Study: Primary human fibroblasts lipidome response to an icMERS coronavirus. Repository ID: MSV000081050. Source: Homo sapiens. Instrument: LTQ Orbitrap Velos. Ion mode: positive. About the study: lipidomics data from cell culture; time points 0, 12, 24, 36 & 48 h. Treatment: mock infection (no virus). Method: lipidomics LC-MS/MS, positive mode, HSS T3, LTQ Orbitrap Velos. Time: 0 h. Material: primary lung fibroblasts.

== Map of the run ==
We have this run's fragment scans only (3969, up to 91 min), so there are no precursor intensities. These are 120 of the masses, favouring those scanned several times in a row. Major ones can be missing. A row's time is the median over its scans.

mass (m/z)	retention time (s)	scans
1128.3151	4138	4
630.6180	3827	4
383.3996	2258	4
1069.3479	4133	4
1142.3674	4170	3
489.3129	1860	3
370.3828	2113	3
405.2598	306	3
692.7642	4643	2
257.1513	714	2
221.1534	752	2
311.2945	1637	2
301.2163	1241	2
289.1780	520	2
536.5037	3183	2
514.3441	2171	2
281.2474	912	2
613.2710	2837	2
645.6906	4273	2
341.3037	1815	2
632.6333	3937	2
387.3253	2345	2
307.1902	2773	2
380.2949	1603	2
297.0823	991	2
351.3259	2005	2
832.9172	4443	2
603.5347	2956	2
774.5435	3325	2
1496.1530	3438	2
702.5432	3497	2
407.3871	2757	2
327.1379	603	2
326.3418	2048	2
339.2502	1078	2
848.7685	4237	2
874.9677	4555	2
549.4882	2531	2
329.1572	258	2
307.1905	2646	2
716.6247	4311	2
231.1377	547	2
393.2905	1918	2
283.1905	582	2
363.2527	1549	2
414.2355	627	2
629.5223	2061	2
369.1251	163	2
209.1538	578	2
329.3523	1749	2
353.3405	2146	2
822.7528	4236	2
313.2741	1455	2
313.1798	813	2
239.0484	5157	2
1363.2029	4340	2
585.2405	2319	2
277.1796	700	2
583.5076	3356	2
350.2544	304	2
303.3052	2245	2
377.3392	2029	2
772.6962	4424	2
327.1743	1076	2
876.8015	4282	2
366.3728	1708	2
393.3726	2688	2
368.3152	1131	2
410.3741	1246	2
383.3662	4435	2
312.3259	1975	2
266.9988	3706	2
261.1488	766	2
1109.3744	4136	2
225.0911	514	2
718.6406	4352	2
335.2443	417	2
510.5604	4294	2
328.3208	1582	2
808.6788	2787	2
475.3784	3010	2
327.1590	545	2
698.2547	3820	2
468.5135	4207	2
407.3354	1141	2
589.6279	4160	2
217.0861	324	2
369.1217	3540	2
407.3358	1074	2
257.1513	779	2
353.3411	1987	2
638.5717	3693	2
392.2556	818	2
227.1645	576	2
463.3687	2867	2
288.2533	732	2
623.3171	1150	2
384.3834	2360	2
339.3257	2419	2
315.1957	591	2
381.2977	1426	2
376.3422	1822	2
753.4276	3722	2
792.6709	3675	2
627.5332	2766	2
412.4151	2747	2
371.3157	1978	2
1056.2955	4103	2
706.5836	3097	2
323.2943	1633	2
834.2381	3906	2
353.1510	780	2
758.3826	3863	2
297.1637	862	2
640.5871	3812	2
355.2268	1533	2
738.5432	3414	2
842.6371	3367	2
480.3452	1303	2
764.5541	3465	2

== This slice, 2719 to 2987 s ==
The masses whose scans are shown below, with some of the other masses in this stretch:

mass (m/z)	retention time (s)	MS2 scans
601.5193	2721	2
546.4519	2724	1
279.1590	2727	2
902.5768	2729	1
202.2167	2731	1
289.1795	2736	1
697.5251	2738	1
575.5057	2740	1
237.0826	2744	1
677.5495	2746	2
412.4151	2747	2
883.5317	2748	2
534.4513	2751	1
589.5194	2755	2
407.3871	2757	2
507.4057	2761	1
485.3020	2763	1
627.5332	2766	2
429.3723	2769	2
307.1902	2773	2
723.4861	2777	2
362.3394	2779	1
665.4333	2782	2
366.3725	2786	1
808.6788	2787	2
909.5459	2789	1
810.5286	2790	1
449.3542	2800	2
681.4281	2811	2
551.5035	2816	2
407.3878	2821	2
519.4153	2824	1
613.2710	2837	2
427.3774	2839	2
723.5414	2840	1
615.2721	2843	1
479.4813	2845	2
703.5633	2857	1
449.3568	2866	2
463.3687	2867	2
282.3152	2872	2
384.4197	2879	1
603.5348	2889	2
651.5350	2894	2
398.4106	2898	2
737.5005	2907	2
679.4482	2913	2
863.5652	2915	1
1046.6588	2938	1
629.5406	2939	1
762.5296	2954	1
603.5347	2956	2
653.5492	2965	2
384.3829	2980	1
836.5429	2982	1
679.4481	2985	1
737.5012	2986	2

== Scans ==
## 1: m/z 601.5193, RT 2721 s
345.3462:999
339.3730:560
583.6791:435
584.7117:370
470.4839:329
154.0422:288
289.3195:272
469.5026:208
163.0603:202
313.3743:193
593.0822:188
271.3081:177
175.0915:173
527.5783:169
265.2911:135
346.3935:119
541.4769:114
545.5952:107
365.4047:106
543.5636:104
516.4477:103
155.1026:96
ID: Ion formula probably C39H69O4+. This scan alone may not settle the call. Some main peaks are unassigned, so the spectrum may be mixed.

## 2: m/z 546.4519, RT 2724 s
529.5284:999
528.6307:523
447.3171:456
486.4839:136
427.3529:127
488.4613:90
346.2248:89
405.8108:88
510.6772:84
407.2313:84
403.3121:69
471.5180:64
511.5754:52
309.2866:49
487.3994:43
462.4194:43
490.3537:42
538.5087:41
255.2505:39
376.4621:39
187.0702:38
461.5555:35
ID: Ion formula probably C34H60NO4+. This scan alone may not settle the call. Some main peaks are unassigned, so the spectrum may be mixed.

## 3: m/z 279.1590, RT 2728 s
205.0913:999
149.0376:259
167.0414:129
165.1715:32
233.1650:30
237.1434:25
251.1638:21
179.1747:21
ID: Composition C16H23O4+; not identified further. This scan alone may not settle the call. Some main peaks are unassigned, so the spectrum may be mixed.

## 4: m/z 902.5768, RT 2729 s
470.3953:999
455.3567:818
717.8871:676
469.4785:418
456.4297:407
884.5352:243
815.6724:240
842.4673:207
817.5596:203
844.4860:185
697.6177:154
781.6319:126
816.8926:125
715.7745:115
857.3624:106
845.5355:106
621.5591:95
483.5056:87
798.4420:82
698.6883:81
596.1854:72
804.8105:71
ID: Ion formula probably C47H85NO13P+. This scan alone may not settle the call.

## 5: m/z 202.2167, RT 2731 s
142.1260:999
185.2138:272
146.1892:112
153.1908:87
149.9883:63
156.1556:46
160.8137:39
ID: Ion formula probably C12H28NO+. Some main peaks are unassigned, so the spectrum may be mixed.

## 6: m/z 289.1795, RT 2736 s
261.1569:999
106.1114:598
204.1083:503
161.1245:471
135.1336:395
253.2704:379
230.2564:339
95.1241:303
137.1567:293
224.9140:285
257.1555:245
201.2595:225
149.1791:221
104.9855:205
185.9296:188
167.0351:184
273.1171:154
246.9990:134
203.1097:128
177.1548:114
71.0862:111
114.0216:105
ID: Ion formula probably C18H25O3+. Another ion of the same compound would help confirm this. Some main peaks are unassigned, so the spectrum may be mixed.

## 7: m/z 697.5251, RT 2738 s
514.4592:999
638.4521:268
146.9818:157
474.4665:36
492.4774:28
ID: Lipid SM 32:1;O2 (C37H75N2O6P, [M+Na]+); chains and positions are not fixed. Estimated probability 0.97.
Peaks: 638.4521 C34H66NNaO6P+ (loss of C3H9N); 514.4592 C32H61NNaO2+; 146.9818 C2H5NaO4P+

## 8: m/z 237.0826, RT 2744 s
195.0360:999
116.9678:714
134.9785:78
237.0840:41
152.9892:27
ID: Reads as inorganic or metal-containing ion. Estimated probability 0.93.

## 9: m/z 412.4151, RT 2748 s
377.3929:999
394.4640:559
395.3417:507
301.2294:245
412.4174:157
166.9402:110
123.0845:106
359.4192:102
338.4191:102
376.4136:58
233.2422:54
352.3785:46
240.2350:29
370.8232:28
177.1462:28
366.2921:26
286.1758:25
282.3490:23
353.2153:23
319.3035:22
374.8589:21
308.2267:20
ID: Ion formula probably C26H54NO2+. This scan alone may not settle the call. Some main peaks are unassigned, so the spectrum may be mixed.

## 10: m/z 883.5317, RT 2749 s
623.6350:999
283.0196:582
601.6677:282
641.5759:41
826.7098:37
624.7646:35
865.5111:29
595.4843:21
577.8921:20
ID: Ion formula probably C45H81NaO13P+.

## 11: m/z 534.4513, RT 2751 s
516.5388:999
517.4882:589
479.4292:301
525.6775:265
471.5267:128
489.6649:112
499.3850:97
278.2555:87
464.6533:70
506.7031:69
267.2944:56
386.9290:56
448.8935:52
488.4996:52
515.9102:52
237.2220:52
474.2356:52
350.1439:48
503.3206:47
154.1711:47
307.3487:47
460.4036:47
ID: Ion formula probably C33H60NO4+. Some main peaks are unassigned, so the spectrum may be mixed.

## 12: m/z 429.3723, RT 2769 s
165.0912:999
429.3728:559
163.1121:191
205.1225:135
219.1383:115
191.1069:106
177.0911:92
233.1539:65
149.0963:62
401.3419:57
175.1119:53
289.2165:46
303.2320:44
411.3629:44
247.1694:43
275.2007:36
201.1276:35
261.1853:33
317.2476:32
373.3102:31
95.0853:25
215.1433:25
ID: Composition C29H49O2+; not identified further. Estimated probability 0.98. Likely class: Prenol lipids.
Peaks: 429.3728 C29H49O2+ precursor; 411.3629 C29H47O+ (loss of H2O); 401.3419 C27H45O2+ (loss of C2H4); 303.2320 C20H31O2+; 289.2165 C19H29O2+; 247.1694 C16H23O2+; 233.1539 C15H21O2+; 219.1383 C14H19O2+; 205.1225 C13H17O2+; 191.1069 C12H15O2+; 177.0911 C11H13O2+; 175.1119 C12H15O+; 165.0912 C10H13O2+; 163.1121 C11H15O+; 149.0963 C10H13O+

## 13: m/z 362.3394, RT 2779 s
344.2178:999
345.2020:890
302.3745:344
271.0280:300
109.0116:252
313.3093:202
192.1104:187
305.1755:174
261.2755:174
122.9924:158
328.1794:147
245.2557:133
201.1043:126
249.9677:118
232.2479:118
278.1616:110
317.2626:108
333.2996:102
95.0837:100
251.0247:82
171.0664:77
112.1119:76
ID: Fragments with one fitting formula: 112.1119 C7H14N+. Formula: undetermined. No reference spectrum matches.

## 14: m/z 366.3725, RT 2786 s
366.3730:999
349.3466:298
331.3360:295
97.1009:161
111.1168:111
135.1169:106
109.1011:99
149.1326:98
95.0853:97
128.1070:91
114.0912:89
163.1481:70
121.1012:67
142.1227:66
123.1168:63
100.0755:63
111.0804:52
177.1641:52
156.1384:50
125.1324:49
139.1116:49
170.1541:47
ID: Ion C24H48NO+, likely [M+H]+ of C24H47NO; structure open. Estimated probability 0.98. Likely class: Fatty Acyls.
Peaks: 366.3730 C24H48NO+ precursor; 349.3466 C24H45O+ (loss of NH3); 331.3360 C24H43+ (loss of H2O + NH3); 177.1641 C13H21+; 170.1541 C10H20NO+; 163.1481 C12H19+; 156.1384 C9H18NO+; 149.1326 C11H17+; 142.1227 C8H16NO+; 139.1116 C9H15O+; 135.1169 C10H15+; 128.1070 C7H14NO+; 125.1324 C9H17+; 123.1168 C9H15+; 121.1012 C9H13+; 114.0912 C6H12NO+; 111.1168 C8H15+; 111.0804 C7H11O+; 109.1011 C8H13+; 100.0755 C5H10NO+; 97.1009 C7H13+; 95.0853 C7H11+

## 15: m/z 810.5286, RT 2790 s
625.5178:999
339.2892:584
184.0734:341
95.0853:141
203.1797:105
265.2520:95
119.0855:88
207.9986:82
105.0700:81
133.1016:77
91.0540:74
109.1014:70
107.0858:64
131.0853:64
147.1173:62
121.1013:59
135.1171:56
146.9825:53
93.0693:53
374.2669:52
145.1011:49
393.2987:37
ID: Ion C44H77NO10P+, likely [M+H]+ of C44H76NO10P; structure open. Estimated probability 0.98. Likely class: Glycerophospholipids.
Peaks: 339.2892 C21H39O3+; 265.2520 C18H33O+; 203.1797 C15H23+; 184.0734 C5H15NO4P+; 147.1173 C11H15+; 145.1011 C11H13+; 135.1171 C10H15+; 133.1016 C10H13+; 131.0853 C10H11+; 121.1013 C9H13+; 119.0855 C9H11+; 109.1014 C8H13+; 107.0858 C8H11+; 105.0700 C8H9+; 95.0853 C7H11+; 93.0693 C7H9+; 91.0540 C7H7+

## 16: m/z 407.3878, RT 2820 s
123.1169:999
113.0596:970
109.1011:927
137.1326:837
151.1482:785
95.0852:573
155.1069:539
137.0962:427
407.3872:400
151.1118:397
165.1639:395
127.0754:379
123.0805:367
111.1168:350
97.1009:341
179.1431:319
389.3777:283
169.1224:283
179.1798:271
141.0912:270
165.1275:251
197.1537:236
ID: Composition C27H51O2+; not identified further. Estimated probability 0.94.
Peaks: 407.3872 C27H51O2+ precursor; 389.3777 C27H49O+ (loss of H2O); 197.1537 C12H21O2+; 179.1798 C13H23+; 179.1431 C12H19O+; 169.1224 C10H17O2+; 165.1639 C12H21+; 165.1275 C11H17O+; 155.1069 C9H15O2+; 151.1482 C11H19+; 151.1118 C10H15O+; 141.0912 C8H13O2+; 137.1326 C10H17+; 137.0962 C9H13O+; 127.0754 C7H11O2+; 123.1169 C9H15+; 123.0805 C8H11O+; 113.0596 C6H9O2+; 111.1168 C8H15+; 109.1011 C8H13+; 97.1009 C7H13+; 95.0852 C7H11+

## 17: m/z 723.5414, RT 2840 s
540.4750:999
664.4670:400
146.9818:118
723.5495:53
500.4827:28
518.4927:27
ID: Lipid SM 34:2;O2 (C39H77N2O6P, [M+Na]+); chains and positions are not fixed. Estimated probability 0.99.
Peaks: 664.4670 C36H68NNaO6P+ (loss of C3H9N); 146.9818 C2H5NaO4P+

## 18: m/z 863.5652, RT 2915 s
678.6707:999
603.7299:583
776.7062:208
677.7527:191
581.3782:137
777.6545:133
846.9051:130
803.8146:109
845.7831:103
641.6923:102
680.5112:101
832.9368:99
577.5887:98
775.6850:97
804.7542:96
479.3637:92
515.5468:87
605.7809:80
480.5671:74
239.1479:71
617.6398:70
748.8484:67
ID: Ion formula probably C45H84O13P+. Another ion of the same compound would help confirm this. Some main peaks are unassigned, so the spectrum may be mixed.

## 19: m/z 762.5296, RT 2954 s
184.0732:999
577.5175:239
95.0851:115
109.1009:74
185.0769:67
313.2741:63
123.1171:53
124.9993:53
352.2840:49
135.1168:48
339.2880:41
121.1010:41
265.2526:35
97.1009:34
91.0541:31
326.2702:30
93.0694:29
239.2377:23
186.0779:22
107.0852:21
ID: Tentatively the lipid PS 34:1 (C40H76NO10P, [M+H]+). Estimated probability 0.50.
Peaks: 577.5175 C37H69O4+; 352.2840 C21H38NO3+; 339.2880 C21H39O3+; 313.2741 C19H37O3+; 184.0732 C5H15NO4P+; 135.1168 C10H15+; 124.9993 C2H6O4P+; 123.1171 C9H15+; 121.1010 C9H13+; 109.1009 C8H13+; 95.0851 C7H11+

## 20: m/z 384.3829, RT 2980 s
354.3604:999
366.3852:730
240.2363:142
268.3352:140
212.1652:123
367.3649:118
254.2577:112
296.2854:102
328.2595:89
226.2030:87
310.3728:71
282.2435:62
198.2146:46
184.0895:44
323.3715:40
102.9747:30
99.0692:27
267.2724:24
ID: Ion formula probably C24H50NO2+.

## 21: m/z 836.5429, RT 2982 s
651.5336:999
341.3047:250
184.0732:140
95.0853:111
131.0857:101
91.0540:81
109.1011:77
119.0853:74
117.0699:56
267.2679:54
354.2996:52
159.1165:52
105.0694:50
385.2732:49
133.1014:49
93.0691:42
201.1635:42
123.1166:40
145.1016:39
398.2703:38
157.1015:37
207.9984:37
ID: phosphatidylserine; PS 40:6; C46H78NO10P; [M+H]+. Sum composition; the individual chains are not resolved.
Peaks: 385.2732 C25H37O3+; 354.2996 C21H40NO3+; 341.3047 C21H41O3+; 267.2679 C18H35O+; 201.1635 C15H21+; 159.1165 C12H15+; 133.1014 C10H13+; 131.0857 C10H11+; 123.1166 C9H15+; 119.0853 C9H11+; 117.0699 C9H9+; 109.1011 C8H13+; 105.0694 C8H9+; 95.0853 C7H11+; 93.0691 C7H9+; 91.0540 C7H7+

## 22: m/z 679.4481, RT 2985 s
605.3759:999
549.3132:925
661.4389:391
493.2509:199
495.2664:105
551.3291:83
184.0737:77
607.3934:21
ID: Losses from the precursor: H2O to 661.4389. Tentative formulas, best first: C32H63N4O11+ 0.11. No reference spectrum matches.

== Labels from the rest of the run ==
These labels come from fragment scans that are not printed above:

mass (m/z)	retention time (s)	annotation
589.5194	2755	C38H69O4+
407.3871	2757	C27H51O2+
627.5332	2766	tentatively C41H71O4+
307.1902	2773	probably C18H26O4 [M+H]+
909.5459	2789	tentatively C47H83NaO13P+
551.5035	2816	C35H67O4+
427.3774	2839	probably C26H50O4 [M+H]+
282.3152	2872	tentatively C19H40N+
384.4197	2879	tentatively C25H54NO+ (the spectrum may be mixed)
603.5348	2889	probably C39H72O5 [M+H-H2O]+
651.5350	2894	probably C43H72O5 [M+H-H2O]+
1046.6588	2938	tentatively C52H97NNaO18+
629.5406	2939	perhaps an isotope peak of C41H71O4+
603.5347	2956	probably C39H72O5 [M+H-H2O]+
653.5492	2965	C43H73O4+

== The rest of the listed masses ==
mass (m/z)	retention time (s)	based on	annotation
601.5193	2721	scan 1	tentatively C39H69O4+ (the spectrum may be mixed)
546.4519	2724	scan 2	tentatively C34H60NO4+ (the spectrum may be mixed)
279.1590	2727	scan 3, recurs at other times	probably C16H23O4+ (the spectrum may be mixed) (perhaps background, or a peak's tail)
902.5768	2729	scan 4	tentatively C47H85NO13P+
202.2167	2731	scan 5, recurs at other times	tentatively C12H28NO+ (the spectrum may be mixed) (perhaps background, or a peak's tail)
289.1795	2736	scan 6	tentatively C18H25O3+ (the spectrum may be mixed)
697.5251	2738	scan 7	SM 32:1;O2, C37H75N2O6P [M+Na]+
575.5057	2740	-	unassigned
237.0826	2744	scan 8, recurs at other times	probably an inorganic or metal-containing ion (perhaps background, or a peak's tail)
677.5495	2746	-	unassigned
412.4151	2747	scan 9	tentatively C26H54NO2+ (the spectrum may be mixed)
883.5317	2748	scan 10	tentatively C45H81NaO13P+
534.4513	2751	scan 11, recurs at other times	tentatively C33H60NO4+ (the spectrum may be mixed) (perhaps background, or a peak's tail)
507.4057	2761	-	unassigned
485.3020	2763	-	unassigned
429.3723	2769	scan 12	C29H49O2+
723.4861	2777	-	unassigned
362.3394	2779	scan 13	unassigned
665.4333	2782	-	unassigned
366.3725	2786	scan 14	probably C24H47NO [M+H]+
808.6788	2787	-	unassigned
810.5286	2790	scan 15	probably C44H76NO10P [M+H]+
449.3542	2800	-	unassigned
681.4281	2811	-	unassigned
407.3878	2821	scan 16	C27H51O2+
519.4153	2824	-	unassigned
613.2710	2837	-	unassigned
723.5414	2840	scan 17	SM 34:2;O2, C39H77N2O6P [M+Na]+
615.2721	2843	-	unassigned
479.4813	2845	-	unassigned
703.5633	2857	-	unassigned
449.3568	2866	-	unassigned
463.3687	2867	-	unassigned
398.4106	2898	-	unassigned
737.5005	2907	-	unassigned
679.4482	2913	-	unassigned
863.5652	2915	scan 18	tentatively C45H84O13P+ (the spectrum may be mixed)
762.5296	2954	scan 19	tentatively PS 34:1, C40H76NO10P [M+H]+
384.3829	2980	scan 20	tentatively C24H50NO2+
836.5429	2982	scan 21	PS 40:6, C46H78NO10P [M+H]+
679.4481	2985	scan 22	unassigned
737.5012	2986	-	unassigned